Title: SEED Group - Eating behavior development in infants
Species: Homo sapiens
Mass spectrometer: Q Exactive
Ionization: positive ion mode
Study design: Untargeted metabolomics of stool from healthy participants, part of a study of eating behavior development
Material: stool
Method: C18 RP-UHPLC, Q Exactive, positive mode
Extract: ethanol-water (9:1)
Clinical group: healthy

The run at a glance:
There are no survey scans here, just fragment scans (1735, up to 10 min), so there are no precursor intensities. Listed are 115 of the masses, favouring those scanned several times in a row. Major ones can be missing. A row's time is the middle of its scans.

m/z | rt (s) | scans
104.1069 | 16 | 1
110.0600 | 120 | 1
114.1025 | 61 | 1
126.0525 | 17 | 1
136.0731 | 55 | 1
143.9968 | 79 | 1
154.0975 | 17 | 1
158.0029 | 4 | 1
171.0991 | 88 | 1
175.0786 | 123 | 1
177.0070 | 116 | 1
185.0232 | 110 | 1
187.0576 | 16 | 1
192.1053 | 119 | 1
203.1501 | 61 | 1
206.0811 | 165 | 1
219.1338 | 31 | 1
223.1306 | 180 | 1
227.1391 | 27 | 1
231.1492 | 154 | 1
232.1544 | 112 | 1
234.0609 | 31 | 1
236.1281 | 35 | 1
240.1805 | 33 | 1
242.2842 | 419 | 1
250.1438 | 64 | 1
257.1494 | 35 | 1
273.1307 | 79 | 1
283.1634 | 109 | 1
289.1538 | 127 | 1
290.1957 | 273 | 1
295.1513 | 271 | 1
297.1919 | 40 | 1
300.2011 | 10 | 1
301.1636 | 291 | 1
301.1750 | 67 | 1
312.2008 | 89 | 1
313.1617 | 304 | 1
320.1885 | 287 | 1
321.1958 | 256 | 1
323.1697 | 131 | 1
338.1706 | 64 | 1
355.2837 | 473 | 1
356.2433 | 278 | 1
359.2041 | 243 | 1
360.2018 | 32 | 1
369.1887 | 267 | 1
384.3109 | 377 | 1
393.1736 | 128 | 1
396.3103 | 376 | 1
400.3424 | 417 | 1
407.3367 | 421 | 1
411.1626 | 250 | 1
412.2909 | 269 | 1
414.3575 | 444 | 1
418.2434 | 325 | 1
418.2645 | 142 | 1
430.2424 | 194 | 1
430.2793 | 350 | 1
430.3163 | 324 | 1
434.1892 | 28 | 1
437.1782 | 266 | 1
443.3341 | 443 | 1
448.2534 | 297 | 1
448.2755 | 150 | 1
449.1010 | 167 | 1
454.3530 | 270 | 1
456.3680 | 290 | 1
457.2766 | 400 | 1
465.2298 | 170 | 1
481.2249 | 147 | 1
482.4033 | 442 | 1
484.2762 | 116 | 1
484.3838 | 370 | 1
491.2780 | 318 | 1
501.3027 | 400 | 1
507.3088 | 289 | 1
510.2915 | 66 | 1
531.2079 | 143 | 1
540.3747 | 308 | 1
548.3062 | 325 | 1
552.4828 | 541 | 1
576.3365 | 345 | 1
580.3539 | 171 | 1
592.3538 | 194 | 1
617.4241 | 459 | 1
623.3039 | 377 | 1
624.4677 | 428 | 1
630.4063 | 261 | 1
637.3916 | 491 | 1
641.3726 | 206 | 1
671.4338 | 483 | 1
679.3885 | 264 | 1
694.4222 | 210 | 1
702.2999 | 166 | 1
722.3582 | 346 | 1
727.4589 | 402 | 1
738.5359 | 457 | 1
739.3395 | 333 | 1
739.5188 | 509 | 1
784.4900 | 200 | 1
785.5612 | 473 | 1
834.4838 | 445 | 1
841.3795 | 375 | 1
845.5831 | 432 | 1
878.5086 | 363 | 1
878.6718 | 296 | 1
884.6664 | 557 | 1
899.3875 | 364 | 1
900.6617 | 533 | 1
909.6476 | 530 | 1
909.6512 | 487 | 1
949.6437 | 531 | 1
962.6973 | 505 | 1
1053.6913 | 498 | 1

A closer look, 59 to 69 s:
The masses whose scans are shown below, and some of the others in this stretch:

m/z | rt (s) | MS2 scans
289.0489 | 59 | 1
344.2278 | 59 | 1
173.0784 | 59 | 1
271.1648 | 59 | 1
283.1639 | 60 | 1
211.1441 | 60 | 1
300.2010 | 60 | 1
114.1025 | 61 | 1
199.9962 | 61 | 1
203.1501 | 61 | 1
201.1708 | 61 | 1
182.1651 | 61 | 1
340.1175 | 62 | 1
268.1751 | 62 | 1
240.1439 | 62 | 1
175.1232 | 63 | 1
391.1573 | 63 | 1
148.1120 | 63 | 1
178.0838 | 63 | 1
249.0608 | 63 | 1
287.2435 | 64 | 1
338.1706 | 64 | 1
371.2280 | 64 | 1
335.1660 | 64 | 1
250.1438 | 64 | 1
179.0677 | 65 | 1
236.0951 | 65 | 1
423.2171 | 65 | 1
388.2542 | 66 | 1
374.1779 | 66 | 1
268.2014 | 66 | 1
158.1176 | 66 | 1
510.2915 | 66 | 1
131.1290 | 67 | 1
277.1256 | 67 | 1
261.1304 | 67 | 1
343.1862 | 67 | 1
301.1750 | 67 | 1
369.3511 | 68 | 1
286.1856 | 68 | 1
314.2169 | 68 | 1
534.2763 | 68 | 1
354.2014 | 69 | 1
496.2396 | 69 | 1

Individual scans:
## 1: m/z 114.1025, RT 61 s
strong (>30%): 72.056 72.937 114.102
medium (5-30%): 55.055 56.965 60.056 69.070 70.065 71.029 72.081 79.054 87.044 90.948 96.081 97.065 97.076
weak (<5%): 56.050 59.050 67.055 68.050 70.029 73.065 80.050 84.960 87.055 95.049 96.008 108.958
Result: The ion is C5H12N3+.

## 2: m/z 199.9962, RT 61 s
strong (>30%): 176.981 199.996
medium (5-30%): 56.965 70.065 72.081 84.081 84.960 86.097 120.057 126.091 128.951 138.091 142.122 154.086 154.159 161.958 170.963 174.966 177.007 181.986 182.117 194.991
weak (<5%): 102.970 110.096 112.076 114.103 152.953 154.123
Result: Likely iron adduct ion: FeC2H9N4O2Na+. Estimated probability 0.93.

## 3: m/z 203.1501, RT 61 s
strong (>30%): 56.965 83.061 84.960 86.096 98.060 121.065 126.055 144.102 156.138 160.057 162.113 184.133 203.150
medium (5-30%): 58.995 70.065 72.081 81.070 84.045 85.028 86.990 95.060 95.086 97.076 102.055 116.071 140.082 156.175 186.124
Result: [M+H]+ of C8H18N4O2; best candidate, uncertain: Arginine ethyl ester, CCOC(=O)C(N)CCCNC(=N)N. Estimated probability 0.58.
Peaks: 70.065 = C4H8N+ | 72.081 = C4H10N+ | 81.070 = C6H9+ | 83.061 = C4H7N2+ | 84.045 = C4H6NO+ | 85.028 = C4H5O2+ | 86.096 = C5H12N+ | 95.060 = C5H7N2+ | 97.076 = C5H9N2+ | 98.060 = C5H8NO+ | 102.055 = C4H8NO2+ | 116.071 = C5H10NO2+ | 140.082 = C6H10N3O+ | 144.102 = C7H14NO2+ | 186.124 = C8H16N3O2+ | 203.150 = precursor
Chance of each structure for C8H18N4O2 [M+H]+: Arginine ethyl ester, CCOC(=O)C(N)CCCNC(=N)N 0.58 | something else 0.42

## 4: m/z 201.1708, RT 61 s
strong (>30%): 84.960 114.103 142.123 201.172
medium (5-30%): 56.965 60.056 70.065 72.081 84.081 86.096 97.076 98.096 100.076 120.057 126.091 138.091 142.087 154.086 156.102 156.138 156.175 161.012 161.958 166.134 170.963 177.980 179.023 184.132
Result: Likely formula C9H20N4O ([M+H]+, ion C9H21N4O+). Estimated probability 0.81.
Peaks: 70.065 = C4H8N+ | 72.081 = C4H10N+ | 84.081 = C5H10N+ | 86.096 = C5H12N+ | 97.076 = C5H9N2+ | 98.096 = C6H12N+ | 100.076 = C5H10NO+ | 114.103 = C5H12N3+ | 126.091 = C7H12NO+ | 142.123 = C8H16NO+ | 166.134 = C9H16N3+ | 201.172 = precursor

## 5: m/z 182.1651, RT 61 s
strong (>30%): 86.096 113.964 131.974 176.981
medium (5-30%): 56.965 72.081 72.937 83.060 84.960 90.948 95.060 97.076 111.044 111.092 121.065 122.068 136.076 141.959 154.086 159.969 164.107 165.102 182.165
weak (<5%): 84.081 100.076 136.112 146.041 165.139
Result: Ion formula probably C10H20N3+. The call may need more than this one scan. Some main peaks are unassigned, so the spectrum may be mixed.

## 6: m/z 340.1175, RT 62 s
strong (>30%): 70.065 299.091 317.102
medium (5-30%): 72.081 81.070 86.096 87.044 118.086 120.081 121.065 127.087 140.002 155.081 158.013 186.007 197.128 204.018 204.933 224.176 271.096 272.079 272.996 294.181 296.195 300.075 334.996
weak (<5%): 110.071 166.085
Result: By mass alone: 127.087 C6H11N2O+, 120.081 C8H10N+, 118.086 C5H12NO2+, 87.044 C4H7O2+, 86.096 C5H12N+, 81.070 C6H9+, 72.081 C4H10N+, 70.065 C4H8N+.

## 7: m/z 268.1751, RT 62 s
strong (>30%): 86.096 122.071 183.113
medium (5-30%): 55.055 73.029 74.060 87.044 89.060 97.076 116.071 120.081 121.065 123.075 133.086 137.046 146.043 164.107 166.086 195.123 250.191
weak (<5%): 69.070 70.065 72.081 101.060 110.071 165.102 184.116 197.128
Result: Ion formula probably C11H26NO6+. The call may need more than this one scan.

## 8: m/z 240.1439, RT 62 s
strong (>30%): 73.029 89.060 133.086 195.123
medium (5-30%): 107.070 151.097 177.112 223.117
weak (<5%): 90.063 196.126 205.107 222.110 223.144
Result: The ion is C9H22NO6+. Estimated probability 1.00.
Peaks: 73.029 = C3H5O2+ | 89.060 = C4H9O2+ | 107.070 = C4H11O3+ | 151.097 = C6H15O4+ | 177.112 = C8H17O4+ | 195.123 = C8H19O5+ | 223.117 = C9H19O6+

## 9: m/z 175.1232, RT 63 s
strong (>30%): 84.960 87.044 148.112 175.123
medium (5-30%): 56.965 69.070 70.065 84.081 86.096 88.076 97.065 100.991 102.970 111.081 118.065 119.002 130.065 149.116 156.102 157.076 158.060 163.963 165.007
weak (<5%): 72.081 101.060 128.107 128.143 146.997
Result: Ion formula probably C11H15N2+.

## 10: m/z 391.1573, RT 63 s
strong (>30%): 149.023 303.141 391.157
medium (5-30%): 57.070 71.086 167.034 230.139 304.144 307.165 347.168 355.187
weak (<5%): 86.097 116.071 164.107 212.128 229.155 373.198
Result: By mass alone: 71.086 C5H11+, 57.070 C4H9+.

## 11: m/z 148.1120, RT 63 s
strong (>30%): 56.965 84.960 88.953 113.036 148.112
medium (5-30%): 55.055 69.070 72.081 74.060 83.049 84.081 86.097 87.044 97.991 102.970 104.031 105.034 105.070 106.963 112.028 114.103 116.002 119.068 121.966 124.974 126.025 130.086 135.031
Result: Ion formula probably C10H14N+. Some main peaks are unassigned, so the spectrum may be mixed.

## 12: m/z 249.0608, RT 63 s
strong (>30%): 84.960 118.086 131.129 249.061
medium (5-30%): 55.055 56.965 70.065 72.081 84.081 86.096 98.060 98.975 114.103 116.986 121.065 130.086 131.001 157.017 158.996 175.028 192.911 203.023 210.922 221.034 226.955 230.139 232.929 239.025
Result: By mass alone: 98.060 C5H8NO+, 70.065 C4H8N+, 55.055 C4H7+.

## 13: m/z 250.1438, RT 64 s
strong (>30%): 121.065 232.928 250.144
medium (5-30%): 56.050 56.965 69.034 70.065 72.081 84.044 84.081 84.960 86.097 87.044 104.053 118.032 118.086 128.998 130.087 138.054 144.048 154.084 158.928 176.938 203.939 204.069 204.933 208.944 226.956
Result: Ion formula probably C14H20NO3+.

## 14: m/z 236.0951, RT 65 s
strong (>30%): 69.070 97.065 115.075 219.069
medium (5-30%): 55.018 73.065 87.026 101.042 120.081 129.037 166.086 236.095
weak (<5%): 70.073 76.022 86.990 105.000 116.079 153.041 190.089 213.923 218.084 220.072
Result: The ion is C9H18NO4S+. Estimated probability 1.00.
Peaks: 55.018 = C3H3O+ | 69.070 = C5H9+ | 73.065 = C4H9O+ | 87.026 = C4H7S+ | 97.065 = C6H9O+ | 101.042 = C5H9S+ | 115.075 = C6H11O2+ | 120.081 = C8H10N+ | 129.037 = C6H9OS+ | 166.086 = C9H12NO2+ | 219.069 = C9H15O4S+ | 236.095 = precursor

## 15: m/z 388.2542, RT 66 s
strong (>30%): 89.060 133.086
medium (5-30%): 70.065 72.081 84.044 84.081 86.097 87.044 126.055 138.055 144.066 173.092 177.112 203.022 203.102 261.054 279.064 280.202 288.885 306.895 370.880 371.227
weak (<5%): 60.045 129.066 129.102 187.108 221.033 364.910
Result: The ion is C16H38NO9+. Estimated probability 0.99.
Peaks: 87.044 = C4H7O2+ | 89.060 = C4H9O2+ | 177.112 = C8H17O4+ | 371.227 = C16H35O9+

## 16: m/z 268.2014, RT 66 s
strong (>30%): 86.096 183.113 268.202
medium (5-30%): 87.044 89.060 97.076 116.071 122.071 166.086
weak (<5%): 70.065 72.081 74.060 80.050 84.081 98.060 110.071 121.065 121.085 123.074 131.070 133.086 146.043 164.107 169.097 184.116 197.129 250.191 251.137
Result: Likely formula C14H22N2O2 ([M+NH4]+, ion C14H26N3O2+). This scan alone may not settle the call. Estimated probability 0.84.
Peaks: 70.065 = C4H8N+ | 72.081 = C4H10N+ | 74.060 = C3H8NO+ | 80.050 = C5H6N+ | 84.081 = C5H10N+ | 86.096 = C5H12N+ | 87.044 = C4H7O2+ | 97.076 = C5H9N2+ | 98.060 = C5H8NO+ | 110.071 = C5H8N3+ | 116.071 = C5H10NO2+ | 121.065 = C8H9O+ | 122.071 = C6H8N3+ | 164.107 = C10H14NO+ | 166.086 = C9H12NO2+ | 169.097 = C8H13N2O2+ | 183.113 = C9H15N2O2+ | 197.129 = C10H17N2O2+ | 250.191 = C14H24N3O+ | 268.202 = precursor
Chance of each structure for C14H22N2O2 [M+NH4]+: CC(=O)NCCCCCNCc1ccccc1O 0.24 | something else 0.76

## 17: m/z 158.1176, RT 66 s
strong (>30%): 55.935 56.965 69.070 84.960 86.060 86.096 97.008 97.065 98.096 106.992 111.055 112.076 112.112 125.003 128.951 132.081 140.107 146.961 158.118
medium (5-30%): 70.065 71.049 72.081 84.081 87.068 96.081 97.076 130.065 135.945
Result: Likely formula C8H15NO2 ([M+H]+, ion C8H16NO2+).

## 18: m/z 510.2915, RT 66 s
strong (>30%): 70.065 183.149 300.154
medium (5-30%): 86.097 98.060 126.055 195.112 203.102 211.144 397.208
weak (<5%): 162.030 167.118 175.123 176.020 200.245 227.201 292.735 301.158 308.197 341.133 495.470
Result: Likely formula C24H39N5O7 ([M+H]+, ion C24H40N5O7+). Estimated probability 0.94.
Peaks: 70.065 = C4H8N+ | 86.097 = C5H12N+ | 98.060 = C5H8NO+ | 126.055 = C6H8NO2+ | 183.149 = C10H19N2O+ | 195.112 = C10H15N2O2+ | 203.102 = C8H15N2O4+ | 211.144 = C11H19N2O2+ | 227.201 = C14H27O2+ | 300.154 = C13H22N3O5+ | 397.208 = C18H29N4O6+

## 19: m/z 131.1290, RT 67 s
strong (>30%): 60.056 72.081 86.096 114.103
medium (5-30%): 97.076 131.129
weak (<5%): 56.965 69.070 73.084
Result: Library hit: Agmatine; C5H14N4; [M+H]+; N(CCCCN)C(=N)N.
Peaks: 72.081 = C4H10N+ from *CCCCN | 114.103 = C5H12N3+ | 131.129 = precursor

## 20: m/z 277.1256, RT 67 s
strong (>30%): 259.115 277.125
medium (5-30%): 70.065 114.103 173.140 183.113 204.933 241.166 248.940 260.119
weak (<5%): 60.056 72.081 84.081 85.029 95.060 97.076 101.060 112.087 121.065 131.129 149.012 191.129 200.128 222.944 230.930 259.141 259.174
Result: The ion is C10H22NaO7+. This ion alone may not settle the call. Estimated probability 0.90.
Peaks: 259.115 = C10H20NaO6+ | 277.125 = precursor

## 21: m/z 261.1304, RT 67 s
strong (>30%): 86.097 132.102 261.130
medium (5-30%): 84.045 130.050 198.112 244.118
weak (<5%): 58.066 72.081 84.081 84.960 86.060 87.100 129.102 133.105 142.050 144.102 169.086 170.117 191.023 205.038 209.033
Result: By mass alone: 132.102 C6H14NO2+, 86.097 C5H12N+, 84.081 C5H10N+, 84.045 C4H6NO+, 58.066 C3H8N+.

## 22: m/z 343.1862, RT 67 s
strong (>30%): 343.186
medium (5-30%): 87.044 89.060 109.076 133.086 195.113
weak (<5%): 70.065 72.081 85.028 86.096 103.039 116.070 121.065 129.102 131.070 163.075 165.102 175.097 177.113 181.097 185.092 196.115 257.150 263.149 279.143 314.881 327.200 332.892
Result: Ion formula probably C16H27N2O6+. Estimated probability 0.83.
Peaks: 70.065 = C4H8N+ | 72.081 = C4H10N+ | 85.028 = C4H5O2+ | 86.096 = C5H12N+ | 87.044 = C4H7O2+ | 89.060 = C4H9O2+ | 103.039 = C4H7O3+ | 109.076 = C6H9N2+ | 121.065 = C8H9O+ | 165.102 = C9H13N2O+ | 175.097 = C8H15O4+ | 177.113 = C8H17O4+ | 195.113 = C10H15N2O2+ | 257.150 = C12H21N2O4+ | 263.149 = C12H23O6+ | 343.186 = precursor

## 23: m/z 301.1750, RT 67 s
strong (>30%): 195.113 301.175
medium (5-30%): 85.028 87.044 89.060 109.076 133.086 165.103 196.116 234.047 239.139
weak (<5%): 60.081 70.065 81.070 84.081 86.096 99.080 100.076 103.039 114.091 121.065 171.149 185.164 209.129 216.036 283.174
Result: Ion formula probably C14H25N2O5+. This scan alone may not settle the call. Estimated probability 0.67.
Peaks: 70.065 = C4H8N+ | 85.028 = C4H5O2+ | 87.044 = C4H7O2+ | 89.060 = C4H9O2+ | 103.039 = C4H7O3+ | 109.076 = C6H9N2+ | 165.103 = C9H13N2O+ | 195.113 = C10H15N2O2+ | 239.139 = C12H19N2O3+ | 301.175 = precursor

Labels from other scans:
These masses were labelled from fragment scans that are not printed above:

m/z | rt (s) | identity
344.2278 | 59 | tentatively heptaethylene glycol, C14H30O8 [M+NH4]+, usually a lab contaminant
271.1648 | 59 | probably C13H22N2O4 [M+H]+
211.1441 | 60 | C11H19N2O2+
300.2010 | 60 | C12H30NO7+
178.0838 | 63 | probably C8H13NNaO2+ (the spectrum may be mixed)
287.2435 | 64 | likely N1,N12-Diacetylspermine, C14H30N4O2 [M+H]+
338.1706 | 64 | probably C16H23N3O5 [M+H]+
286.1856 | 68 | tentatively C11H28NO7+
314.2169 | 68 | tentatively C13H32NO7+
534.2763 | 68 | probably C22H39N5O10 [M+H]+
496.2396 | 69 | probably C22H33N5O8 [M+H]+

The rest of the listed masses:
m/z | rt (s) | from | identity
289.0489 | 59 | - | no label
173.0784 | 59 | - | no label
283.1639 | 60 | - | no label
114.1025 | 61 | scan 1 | probably C5H12N3+
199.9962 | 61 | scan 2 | probably an iron adduct ion
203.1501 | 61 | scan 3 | tentatively Arginine ethyl ester, C8H18N4O2 [M+H]+
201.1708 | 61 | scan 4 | probably C9H20N4O [M+H]+
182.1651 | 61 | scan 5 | tentatively C10H20N3+ (the spectrum may be mixed)
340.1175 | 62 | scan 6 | no label
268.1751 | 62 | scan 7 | tentatively C11H26NO6+
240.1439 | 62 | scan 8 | C9H22NO6+
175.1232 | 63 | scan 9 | tentatively C11H15N2+
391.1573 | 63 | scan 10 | no label
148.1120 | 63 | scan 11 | tentatively C10H14N+ (the spectrum may be mixed)
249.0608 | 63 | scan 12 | no label
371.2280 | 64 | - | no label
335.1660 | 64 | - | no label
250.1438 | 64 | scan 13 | tentatively C14H20NO3+
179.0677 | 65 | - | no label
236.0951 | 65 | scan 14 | C9H18NO4S+
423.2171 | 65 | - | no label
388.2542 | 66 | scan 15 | C16H38NO9+
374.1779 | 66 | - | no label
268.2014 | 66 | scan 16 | probably C14H22N2O2 [M+NH4]+
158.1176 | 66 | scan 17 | probably C8H15NO2 [M+H]+
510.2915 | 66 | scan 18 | probably C24H39N5O7 [M+H]+
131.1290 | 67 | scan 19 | putatively Agmatine, C5H14N4 [M+H]+
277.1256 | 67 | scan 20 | probably C10H22NaO7+
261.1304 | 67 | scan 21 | no label
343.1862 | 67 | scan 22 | tentatively C16H27N2O6+
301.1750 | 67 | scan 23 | tentatively C14H25N2O5+
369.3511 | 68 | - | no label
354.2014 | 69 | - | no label